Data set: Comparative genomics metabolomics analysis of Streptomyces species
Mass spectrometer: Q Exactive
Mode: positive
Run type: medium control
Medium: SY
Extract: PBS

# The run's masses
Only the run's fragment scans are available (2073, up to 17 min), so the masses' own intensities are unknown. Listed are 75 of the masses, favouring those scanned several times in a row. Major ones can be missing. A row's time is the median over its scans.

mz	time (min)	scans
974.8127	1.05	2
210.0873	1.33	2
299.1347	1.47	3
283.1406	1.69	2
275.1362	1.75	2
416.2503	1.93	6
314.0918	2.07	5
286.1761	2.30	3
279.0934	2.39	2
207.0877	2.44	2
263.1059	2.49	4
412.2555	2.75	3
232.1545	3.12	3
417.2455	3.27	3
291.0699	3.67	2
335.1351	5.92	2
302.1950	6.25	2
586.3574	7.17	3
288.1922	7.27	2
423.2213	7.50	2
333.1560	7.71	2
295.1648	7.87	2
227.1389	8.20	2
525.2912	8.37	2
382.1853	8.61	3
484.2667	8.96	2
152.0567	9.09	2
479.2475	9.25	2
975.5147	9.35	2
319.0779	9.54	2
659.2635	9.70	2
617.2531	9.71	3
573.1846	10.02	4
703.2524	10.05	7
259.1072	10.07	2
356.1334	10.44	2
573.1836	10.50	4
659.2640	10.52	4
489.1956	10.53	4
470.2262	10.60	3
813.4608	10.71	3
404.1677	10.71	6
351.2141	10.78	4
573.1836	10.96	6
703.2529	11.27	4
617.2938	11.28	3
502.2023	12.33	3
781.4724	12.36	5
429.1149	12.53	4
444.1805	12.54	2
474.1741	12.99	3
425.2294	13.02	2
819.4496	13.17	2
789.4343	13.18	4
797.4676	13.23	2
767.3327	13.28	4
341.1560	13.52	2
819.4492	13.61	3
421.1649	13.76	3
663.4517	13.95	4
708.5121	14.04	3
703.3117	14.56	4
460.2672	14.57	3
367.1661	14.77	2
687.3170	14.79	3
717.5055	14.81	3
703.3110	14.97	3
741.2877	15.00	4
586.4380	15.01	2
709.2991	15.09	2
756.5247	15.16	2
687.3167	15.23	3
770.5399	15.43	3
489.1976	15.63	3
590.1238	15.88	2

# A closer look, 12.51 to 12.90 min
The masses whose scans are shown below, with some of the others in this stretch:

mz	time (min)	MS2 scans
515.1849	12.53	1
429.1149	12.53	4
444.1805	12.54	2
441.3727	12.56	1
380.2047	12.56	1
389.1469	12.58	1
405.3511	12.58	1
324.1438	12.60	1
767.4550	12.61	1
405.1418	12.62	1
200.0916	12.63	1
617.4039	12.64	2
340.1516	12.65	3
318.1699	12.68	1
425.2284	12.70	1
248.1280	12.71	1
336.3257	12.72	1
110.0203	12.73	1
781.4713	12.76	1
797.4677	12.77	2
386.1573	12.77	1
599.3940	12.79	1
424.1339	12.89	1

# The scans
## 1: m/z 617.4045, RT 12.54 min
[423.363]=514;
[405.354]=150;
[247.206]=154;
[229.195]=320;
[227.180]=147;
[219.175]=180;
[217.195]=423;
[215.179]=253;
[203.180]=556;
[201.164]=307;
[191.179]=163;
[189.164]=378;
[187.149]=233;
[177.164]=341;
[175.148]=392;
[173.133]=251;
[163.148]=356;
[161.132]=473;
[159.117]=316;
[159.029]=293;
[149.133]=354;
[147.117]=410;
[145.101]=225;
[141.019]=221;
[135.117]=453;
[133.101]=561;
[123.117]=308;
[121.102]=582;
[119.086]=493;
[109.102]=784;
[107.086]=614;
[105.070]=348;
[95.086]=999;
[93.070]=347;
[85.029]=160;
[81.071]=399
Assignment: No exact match. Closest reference: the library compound, CC(=O)OCC1(C)C(OC(C)=O)CCC2(C)CC3CCC4C(=CC(=O)C5C(C)(C)C(OC(C)=O)CCC45C)CC3(C)CC21 ([M+H]+ 599.3942), shifted by +18.0106 (+H2O). (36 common, 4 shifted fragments) Ion formula C36H57O8+. Probably water added: a hydrated form, or a less dehydrated ion of the same compound; the site is not known.
Annotated peaks:
  423.363 C30H47O+ (C6H10O7 lost)
  405.354 C30H45+
  247.206 C17H27O+
  229.195 C17H25+
  227.180 C17H23+
  219.175 C15H23O+
  217.195 C16H25+
  215.179 C16H23+
  203.180 C15H23+
  201.164 C15H21+
  191.179 C14H23+
  189.164 C14H21+
  187.149 C14H19+
  177.164 C13H21+
  175.148 C13H19+
  173.133 C13H17+
  163.148 C12H19+
  161.132 C12H17+
  159.117 C12H15+
  159.029 C6H7O5+
  149.133 C11H17+
  147.117 C11H15+
  145.101 C11H13+
  141.019 C6H5O4+
  135.117 C10H15+
  133.101 C10H13+
  123.117 C9H15+
  121.102 C9H13+
  119.086 C9H11+
  109.102 C8H13+
  107.086 C8H11+
  105.070 C8H9+
  95.086 C7H11+
  93.070 C7H9+
  85.029 C4H5O2+
  81.071 C6H9+

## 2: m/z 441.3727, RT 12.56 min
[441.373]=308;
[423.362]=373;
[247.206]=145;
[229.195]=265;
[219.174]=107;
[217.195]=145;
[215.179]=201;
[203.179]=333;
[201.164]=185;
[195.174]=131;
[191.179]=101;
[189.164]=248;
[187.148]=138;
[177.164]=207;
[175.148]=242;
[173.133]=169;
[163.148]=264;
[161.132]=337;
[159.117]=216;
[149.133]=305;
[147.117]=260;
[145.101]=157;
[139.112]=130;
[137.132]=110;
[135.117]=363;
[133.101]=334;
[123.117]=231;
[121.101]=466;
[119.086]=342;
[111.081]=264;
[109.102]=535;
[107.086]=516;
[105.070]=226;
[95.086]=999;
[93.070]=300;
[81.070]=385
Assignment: Ion formula C30H49O2+; adduct and structure open. Class: Prenol lipids.
Annotated peaks:
  441.373 C30H49O2+ (precursor)
  423.362 C30H47O+ (H2O lost)
  247.206 C17H27O+ (C13H22O lost)
  229.195 C17H25+
  219.174 C15H23O+
  217.195 C16H25+
  215.179 C16H23+
  203.179 C15H23+
  201.164 C15H21+
  195.174 C13H23O+
  191.179 C14H23+
  189.164 C14H21+
  187.148 C14H19+
  177.164 C13H21+
  175.148 C13H19+
  173.133 C13H17+
  163.148 C12H19+
  161.132 C12H17+
  159.117 C12H15+
  149.133 C11H17+
  147.117 C11H15+
  145.101 C11H13+
  139.112 C9H15O+
  137.132 C10H17+
  135.117 C10H15+
  133.101 C10H13+
  123.117 C9H15+
  121.101 C9H13+
  119.086 C9H11+
  111.081 C7H11O+
  109.102 C8H13+
  107.086 C8H11+
  105.070 C8H9+
  95.086 C7H11+
  93.070 C7H9+
  81.070 C6H9+

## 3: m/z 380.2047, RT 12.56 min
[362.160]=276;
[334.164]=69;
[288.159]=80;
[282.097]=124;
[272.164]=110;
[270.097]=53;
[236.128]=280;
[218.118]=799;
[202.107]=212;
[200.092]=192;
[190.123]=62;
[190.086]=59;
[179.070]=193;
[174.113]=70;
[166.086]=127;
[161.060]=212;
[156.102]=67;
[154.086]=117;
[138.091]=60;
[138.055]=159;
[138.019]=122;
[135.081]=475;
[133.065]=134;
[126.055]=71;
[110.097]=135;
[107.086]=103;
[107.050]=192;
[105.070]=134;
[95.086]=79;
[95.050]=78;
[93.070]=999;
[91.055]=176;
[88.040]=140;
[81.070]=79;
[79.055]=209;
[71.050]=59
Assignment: Low-mass fragments fit 174.113 C8H16NO3+, 156.102 C8H14NO2+, 154.086 C8H12NO2+, 138.091 C8H12NO+, 138.055 C7H8NO2+, 135.081 C9H11O+, 126.055 C6H8NO2+, 110.097 C7H12N+, 107.086 C8H11+, 107.050 C7H7O+, 105.070 C8H9+, 95.086 C7H11+, 95.050 C6H7O+, 93.070 C7H9+, 91.055 C7H7+, 88.040 C3H6NO2+, 81.070 C6H9+, 79.055 C6H7+, 71.050 C4H7O+. Often a marker: 91.055 (benzyl or tropylium); isomers are possible. No formula scored well. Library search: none.

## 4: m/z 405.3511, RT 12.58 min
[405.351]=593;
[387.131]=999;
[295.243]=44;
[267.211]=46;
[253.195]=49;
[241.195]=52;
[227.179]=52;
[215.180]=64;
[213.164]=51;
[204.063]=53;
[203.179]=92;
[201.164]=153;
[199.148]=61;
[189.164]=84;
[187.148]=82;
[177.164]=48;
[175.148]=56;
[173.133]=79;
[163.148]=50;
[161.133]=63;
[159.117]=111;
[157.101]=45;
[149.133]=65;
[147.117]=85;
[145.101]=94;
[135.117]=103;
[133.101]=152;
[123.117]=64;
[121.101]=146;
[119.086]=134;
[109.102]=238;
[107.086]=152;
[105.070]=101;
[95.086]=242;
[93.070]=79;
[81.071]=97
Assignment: Likely formula C30H48O2 ([M+H-2H2O]+, ion C30H45+).
Annotated peaks:
  405.351 C30H45+ (precursor)
  295.243 C22H31+ (C8H14 lost)
  267.211 C20H27+ (C10H18 lost)
  253.195 C19H25+ (C11H20 lost)
  241.195 C18H25+ (C12H20 lost)
  227.179 C17H23+ (C13H22 lost)
  215.180 C16H23+ (C14H22 lost)
  213.164 C16H21+ (C14H24 lost)
  203.179 C15H23+
  201.164 C15H21+
  199.148 C15H19+
  189.164 C14H21+
  187.148 C14H19+
  177.164 C13H21+
  175.148 C13H19+
  173.133 C13H17+
  163.148 C12H19+
  161.133 C12H17+
  159.117 C12H15+
  157.101 C12H13+
  149.133 C11H17+
  147.117 C11H15+
  145.101 C11H13+
  135.117 C10H15+
  133.101 C10H13+
  123.117 C9H15+
  121.101 C9H13+
  119.086 C9H11+
  109.102 C8H13+
  107.086 C8H11+
  105.070 C8H9+
  95.086 C7H11+
  93.070 C7H9+
  81.071 C6H9+

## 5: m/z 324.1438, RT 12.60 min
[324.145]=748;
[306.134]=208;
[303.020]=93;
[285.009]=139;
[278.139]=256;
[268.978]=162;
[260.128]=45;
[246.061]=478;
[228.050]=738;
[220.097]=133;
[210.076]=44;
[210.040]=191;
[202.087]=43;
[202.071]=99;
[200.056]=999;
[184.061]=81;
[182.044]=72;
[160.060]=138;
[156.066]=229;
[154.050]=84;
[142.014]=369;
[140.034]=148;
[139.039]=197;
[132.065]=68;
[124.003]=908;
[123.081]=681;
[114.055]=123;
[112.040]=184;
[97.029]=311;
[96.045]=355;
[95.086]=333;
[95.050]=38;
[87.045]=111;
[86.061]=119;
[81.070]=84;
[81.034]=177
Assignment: Likely formula C16H21NO6 ([M+H]+, ion C16H22NO6+).
Annotated peaks:
  324.145 C16H22NO6+ (precursor)
  306.134 C16H20NO5+ (H2O lost)
  278.139 C15H20NO4+ (CH2O2 lost)
  260.128 C15H18NO3+ (CH2O2 + H2O lost)
  228.050 C9H10NO6+ (C7H12 lost)
  220.097 C12H14NO3+ (C4H8O3 lost)
  210.076 C10H12NO4+ (C6H10O2 lost)
  210.040 C9H8NO5+ (C7H14O lost)
  202.087 C12H12NO2+ (C4H10O4 lost)
  202.071 C8H12NO5+ (C8H10O lost)
  200.056 C8H10NO5+ (C8H12O lost)
  184.061 C8H10NO4+ (C8H12O2 lost)
  160.060 C6H10NO4+ (C10H12O2 lost)
  156.066 C7H10NO3+ (C9H12O3 lost)
  154.050 C7H8NO3+ (C9H14O3 lost)
  142.014 C5H4NO4+ (C11H18O2 lost)
  140.034 C6H6NO3+ (C10H16O3 lost)
  139.039 C7H7O3+ (C9H15NO3 lost)
  132.065 C5H10NO3+ (C11H12O3 lost)
  123.081 C8H11O+
  114.055 C5H8NO2+
  112.040 C5H6NO2+
  97.029 C5H5O2+
  96.045 C5H6NO+
  95.086 C7H11+
  87.045 C4H7O2+
  86.061 C4H8NO+
  81.070 C6H9+
  81.034 C5H5O+
Possible structures for C16H21NO6 [M+H]+ (probability):
  CCCC=CC=CC(O)=C1C(=O)NC(CC(C)(O)C(=O)O)C1=O (in silico): 0.23
  not listed: 0.77

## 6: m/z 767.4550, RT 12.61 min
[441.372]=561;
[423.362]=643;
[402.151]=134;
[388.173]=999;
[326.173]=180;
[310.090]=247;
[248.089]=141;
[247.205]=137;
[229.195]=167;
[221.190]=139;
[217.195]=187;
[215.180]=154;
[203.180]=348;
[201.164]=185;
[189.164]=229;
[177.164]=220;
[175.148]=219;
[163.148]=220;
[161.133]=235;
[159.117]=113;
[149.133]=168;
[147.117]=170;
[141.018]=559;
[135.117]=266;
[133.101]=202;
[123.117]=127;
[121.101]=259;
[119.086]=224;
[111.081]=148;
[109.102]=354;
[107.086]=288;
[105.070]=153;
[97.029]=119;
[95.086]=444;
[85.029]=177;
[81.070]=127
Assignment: Likely Soyasaponin IV, CC1(C)CC(O)C2(C)CCC3(C)C(=CCC4C5(C)CCC(OC6OC(C(=O)O)C(O)C(O)C6OC6OCC(O)C(O)C6O)C(C)(CO)C5CCC43C)C2C1 or a close isomer (C41H66O13, [M+H]+).
Annotated peaks:
  441.372 C30H49O2+
  423.362 C30H47O+
  402.151 C18H26O10+•
  388.173 C18H28O9+•
  326.173 C17H26O6+•
  247.205 C17H27O+
  229.195 C17H25+
  221.190 C15H25O+
  217.195 C16H25+
  215.180 C16H23+
  203.180 C15H23+
  201.164 C15H21+
  189.164 C14H21+
  177.164 C13H21+
  175.148 C13H19+
  163.148 C12H19+
  161.133 C12H17+
  159.117 C12H15+
  149.133 C11H17+
  147.117 C11H15+
  141.018 C6H5O4+
  135.117 C10H15+
  133.101 C10H13+
  123.117 C9H15+
  121.101 C9H13+
  119.086 C9H11+
  111.081 C7H11O+
  109.102 C8H13+
  107.086 C8H11+
  105.070 C8H9+
  97.029 C5H5O2+
  95.086 C7H11+
  85.029 C4H5O2+
  81.070 C6H9+
Possible structures for C41H66O13 [M+H]+ (probability):
  Soyasaponin IV, CC1(C)CC(O)C2(C)CCC3(C)C(=CCC4C5(C)CCC(OC6OC(C(=O)O)C(O)C(O)C6OC6OCC(O)C(O)C6O)C(C)(CO)C5CCC43C)C2C1: 0.24
  not listed: 0.76

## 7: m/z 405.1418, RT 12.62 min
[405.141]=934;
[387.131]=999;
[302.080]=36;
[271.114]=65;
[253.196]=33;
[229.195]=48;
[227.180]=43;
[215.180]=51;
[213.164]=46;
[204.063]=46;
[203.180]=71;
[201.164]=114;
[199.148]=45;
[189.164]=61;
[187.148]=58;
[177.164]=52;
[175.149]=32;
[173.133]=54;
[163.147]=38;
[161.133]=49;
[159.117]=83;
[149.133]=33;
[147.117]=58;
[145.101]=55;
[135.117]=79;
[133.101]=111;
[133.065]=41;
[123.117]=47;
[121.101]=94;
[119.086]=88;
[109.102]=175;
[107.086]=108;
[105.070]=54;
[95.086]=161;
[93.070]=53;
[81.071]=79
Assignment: Best ion formula, uncertain: C21H22N2NaO5+. A better scan would help confirm this.
Annotated peaks:
  405.141 C21H22N2NaO5+ (precursor)
  387.131 C21H20N2NaO4+ (H2O lost)
  204.063 C9H11NNaO3+
  199.148 C15H19+
  187.148 C14H19+
  173.133 C13H17+
  161.133 C12H17+
  159.117 C12H15+
  147.117 C11H15+
  145.101 C11H13+
  135.117 C10H15+
  133.101 C10H13+
  133.065 C9H9O+
  123.117 C9H15+
  121.101 C9H13+
  119.086 C9H11+
  109.102 C8H13+
  107.086 C8H11+
  105.070 C8H9+
  95.086 C7H11+
  93.070 C7H9+
  81.071 C6H9+

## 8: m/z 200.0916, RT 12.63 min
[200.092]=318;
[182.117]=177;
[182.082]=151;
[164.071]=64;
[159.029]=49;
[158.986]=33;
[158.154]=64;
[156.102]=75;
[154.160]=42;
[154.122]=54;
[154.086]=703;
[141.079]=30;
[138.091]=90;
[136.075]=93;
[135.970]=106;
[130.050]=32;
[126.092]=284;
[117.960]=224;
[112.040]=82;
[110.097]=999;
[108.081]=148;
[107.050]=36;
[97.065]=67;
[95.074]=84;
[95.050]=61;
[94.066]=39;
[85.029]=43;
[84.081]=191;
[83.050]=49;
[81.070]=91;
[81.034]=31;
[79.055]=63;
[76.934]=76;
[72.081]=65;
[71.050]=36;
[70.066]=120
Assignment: Ion formula C9H14NO4+; adduct and structure open. Class: Carboxylic acids and derivatives.
Annotated peaks:
  200.092 C9H14NO4+ (precursor)
  182.082 C9H12NO3+ (H2O lost)
  164.071 C9H10NO2+ (2 H2O lost)
  156.102 C8H14NO2+ (CO2 lost)
  154.086 C8H12NO2+ (CH2O2 lost)
  138.091 C8H12NO+ (CH2O3 lost)
  136.075 C8H10NO+ (CH2O2 + H2O lost)
  126.092 C7H12NO+ (C2H2O3 lost)
  112.040 C5H6NO2+ (C4H8O2 lost)
  110.097 C7H12N+ (C2H2O4 lost)
  108.081 C7H10N+ (C2H4O4 lost)
  97.065 C6H9O+ (C3H5NO3 lost)
  95.050 C6H7O+ (C3H7NO3 lost)
  85.029 C4H5O2+ (C5H9NO2 lost)
  84.081 C5H10N+ (C4H4O4 lost)
  83.050 C5H7O+ (C4H7NO3 lost)
  81.070 C6H9+ (C3H5NO4 lost)
  79.055 C6H7+ (C3H7NO4 lost)
  72.081 C4H10N+ (C5H4O4 lost)
  70.066 C4H8N+ (C5H6O4 lost)

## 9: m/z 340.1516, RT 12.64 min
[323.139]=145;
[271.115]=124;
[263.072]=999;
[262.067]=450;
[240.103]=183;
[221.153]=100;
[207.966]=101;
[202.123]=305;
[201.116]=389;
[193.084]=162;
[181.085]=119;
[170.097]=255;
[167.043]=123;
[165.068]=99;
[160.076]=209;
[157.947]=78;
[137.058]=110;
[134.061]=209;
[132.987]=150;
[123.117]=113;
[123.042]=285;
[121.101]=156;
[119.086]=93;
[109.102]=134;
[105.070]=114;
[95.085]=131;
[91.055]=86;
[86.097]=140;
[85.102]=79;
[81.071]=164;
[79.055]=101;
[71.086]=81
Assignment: Likely formula C18H23NO4 ([M+Na]+, ion C18H23NNaO4+). This ion alone may not settle the call.
Annotated peaks:
  240.103 C15H14NO2+
  221.153 C14H21O2+ (C4H2NNaO2 lost)
  202.123 C13H16NO+ (C5H7NaO3 lost)
  201.116 C13H15NO+•
  193.084 C9H14NaO3+ (C9H9NO lost)
  181.085 C10H13O3+ (C8H10NNaO lost)
  170.097 C12H12N+ (C6H11NaO4 lost)
  160.076 C10H10NO+ (C8H13NaO3 lost)
  137.058 C6H10NaO2+
  134.061 C8H8NO+
  123.117 C9H15+
  123.042 C5H8NaO2+
  121.101 C9H13+
  119.086 C9H11+
  109.102 C8H13+
  105.070 C8H9+
  95.085 C7H11+
  91.055 C7H7+
  86.097 C5H12N+
  85.102 C6H13+
  81.071 C6H9+
  79.055 C6H7+
  71.086 C5H11+

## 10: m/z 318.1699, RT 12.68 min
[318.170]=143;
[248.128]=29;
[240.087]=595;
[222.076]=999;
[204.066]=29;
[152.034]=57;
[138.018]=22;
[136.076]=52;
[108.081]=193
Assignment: Ion formula C18H24NO4+; adduct and structure open.
Annotated peaks:
  318.170 C18H24NO4+ (precursor)
  222.076 C11H12NO4+ (C7H12 lost)
  152.034 C7H6NO3+ (C11H18O lost)
  136.076 C8H10NO+ (C10H14O3 lost)
  108.081 C7H10N+

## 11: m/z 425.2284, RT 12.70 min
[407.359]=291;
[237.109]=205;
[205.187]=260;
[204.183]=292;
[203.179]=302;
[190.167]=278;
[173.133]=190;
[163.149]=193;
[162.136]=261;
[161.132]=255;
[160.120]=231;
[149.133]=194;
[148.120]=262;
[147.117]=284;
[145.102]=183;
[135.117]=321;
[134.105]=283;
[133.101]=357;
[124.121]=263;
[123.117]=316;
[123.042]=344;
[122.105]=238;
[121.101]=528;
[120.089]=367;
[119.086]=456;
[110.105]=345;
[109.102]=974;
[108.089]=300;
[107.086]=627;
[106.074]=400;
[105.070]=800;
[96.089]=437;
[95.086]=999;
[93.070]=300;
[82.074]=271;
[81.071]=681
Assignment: Low-mass fragments fit 173.133 C13H17+, 161.132 C12H17+, 149.133 C11H17+, 147.117 C11H15+, 145.102 C11H13+, 135.117 C10H15+, 133.101 C10H13+, 123.117 C9H15+, 121.101 C9H13+, 119.086 C9H11+, 109.102 C8H13+, 107.086 C8H11+, 105.070 C8H9+, 95.086 C7H11+, 93.070 C7H9+, 81.071 C6H9+. Ranked ion formulas (unconfirmed): C21H33N2O7+ 0.20. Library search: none.

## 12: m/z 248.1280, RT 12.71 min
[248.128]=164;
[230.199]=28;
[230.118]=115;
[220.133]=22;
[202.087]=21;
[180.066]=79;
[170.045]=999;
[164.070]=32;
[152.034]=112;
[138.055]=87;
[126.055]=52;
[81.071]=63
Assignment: Ion formula C14H18NO3+; adduct and structure open. Some main peaks are unassigned, so the spectrum may be mixed.

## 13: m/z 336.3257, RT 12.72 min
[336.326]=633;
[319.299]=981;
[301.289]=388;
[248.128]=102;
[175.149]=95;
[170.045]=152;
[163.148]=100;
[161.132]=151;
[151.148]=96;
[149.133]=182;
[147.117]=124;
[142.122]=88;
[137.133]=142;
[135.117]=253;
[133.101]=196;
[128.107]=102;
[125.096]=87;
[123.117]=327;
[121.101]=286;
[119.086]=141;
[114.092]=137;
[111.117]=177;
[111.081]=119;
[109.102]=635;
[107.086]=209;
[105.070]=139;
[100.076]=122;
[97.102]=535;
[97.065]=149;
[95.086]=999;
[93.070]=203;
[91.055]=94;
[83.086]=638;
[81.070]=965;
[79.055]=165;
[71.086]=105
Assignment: Likely formula C22H41NO ([M+H]+, ion C22H42NO+).
Annotated peaks:
  336.326 C22H42NO+ (precursor)
  319.299 C22H39O+ (NH3 lost)
  301.289 C22H37+ (H2O + NH3 lost)
  175.149 C13H19+
  163.148 C12H19+ (C10H23NO lost)
  161.132 C12H17+
  151.148 C11H19+ (C11H23NO lost)
  149.133 C11H17+ (C11H25NO lost)
  147.117 C11H15+
  142.122 C8H16NO+ (C14H26 lost)
  137.133 C10H17+ (C12H25NO lost)
  135.117 C10H15+
  133.101 C10H13+
  128.107 C7H14NO+
  125.096 C8H13O+
  123.117 C9H15+
  121.101 C9H13+
  119.086 C9H11+
  114.092 C6H12NO+
  111.117 C8H15+
  111.081 C7H11O+
  109.102 C8H13+
  107.086 C8H11+
  105.070 C8H9+
  100.076 C5H10NO+
  97.102 C7H13+
  97.065 C6H9O+
  95.086 C7H11+
  93.070 C7H9+
  91.055 C7H7+
  83.086 C6H11+
  81.070 C6H9+
  79.055 C6H7+
  71.086 C5H11+

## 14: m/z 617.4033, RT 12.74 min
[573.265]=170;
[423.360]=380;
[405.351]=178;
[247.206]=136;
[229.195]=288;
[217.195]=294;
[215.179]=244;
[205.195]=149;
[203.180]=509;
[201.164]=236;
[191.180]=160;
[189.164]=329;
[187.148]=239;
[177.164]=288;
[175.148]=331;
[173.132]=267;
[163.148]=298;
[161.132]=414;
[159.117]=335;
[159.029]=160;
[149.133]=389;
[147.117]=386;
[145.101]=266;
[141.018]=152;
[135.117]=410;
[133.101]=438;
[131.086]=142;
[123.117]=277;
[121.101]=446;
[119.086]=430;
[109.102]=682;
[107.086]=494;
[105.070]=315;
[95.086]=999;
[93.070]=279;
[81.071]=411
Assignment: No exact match. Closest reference: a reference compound, CC(=O)OCC1(C)C(OC(C)=O)CCC2(C)CC3CCC4=C(CC(=O)C5C4(C)CCC(OC(C)=O)C5(C)C)CC3(C)CC21 ([M+H]+ 599.3942), shifted by +18.0106 (+H2O). (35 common, 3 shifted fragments) That gives C36H57O8+. Most simply water added: a hydrated form, or a less dehydrated ion of the same compound, position undetermined.
Annotated peaks:
  405.351 C30H45+
  247.206 C17H27O+
  229.195 C17H25+
  217.195 C16H25+
  215.179 C16H23+
  203.180 C15H23+
  201.164 C15H21+
  191.180 C14H23+
  189.164 C14H21+
  187.148 C14H19+
  177.164 C13H21+
  175.148 C13H19+
  173.132 C13H17+
  163.148 C12H19+
  161.132 C12H17+
  159.117 C12H15+
  159.029 C6H7O5+
  149.133 C11H17+
  147.117 C11H15+
  145.101 C11H13+
  141.018 C6H5O4+
  135.117 C10H15+
  133.101 C10H13+
  131.086 C10H11+
  123.117 C9H15+
  121.101 C9H13+
  119.086 C9H11+
  109.102 C8H13+
  107.086 C8H11+
  105.070 C8H9+
  95.086 C7H11+
  93.070 C7H9+
  81.071 C6H9+

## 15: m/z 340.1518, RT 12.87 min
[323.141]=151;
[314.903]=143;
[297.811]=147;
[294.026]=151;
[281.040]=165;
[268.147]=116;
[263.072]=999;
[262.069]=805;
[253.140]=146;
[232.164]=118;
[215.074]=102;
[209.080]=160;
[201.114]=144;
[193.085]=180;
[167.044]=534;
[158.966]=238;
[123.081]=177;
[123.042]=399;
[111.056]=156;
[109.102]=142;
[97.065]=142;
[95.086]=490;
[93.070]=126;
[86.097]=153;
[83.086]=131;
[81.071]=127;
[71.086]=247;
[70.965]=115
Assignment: Low-mass fragments fit 123.081 C8H11O+, 111.056 C5H7N2O+, 109.102 C8H13+, 97.065 C6H9O+, 95.086 C7H11+, 93.070 C7H9+, 86.097 C5H12N+, 83.086 C6H11+, 71.086 C5H11+. Often a marker: 86.097 (leucine or isoleucine immonium); isomers are possible. No formula scored well. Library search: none.

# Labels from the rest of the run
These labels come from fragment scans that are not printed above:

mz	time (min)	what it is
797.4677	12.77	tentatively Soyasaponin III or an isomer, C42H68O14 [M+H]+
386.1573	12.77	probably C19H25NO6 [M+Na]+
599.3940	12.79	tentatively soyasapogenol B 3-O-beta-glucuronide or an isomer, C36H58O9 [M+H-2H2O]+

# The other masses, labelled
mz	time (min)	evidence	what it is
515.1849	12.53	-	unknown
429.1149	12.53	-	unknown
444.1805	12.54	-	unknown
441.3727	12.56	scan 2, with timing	probably [M+H]+ of the molecule that gives 405.3511 (C30H48O2)
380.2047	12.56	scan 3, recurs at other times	unknown (perhaps background, or a peak's tail)
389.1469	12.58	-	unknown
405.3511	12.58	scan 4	probably C30H48O2 [M+H-2H2O]+
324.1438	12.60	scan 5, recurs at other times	probably C16H21NO6 [M+H]+ (perhaps background, or a peak's tail)
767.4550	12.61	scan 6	likely Soyasaponin IV or an isomer, C41H66O13 [M+H]+
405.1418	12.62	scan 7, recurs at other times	tentatively C21H22N2NaO5+ (perhaps background, or a peak's tail)
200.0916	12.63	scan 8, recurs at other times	C9H14NO4+ (perhaps background, or a peak's tail)
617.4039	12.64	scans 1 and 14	C36H57O8+
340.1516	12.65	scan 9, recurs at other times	probably C18H23NO4 [M+Na]+ (perhaps background, or a peak's tail)
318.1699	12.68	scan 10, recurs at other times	C18H24NO4+ (perhaps background, or a peak's tail)
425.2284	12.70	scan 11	unknown
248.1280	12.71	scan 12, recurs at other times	probably C14H18NO3+ (the spectrum may be mixed) (perhaps background, or a peak's tail)
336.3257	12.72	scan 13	probably C22H41NO [M+H]+
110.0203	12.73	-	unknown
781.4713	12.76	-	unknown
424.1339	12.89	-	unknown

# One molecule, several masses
- At 12.58 min, 2 masses probably come from one molecule, C30H48O2: 405.3511 [M+H-2H2O]+ and 441.3727 [M+H]+.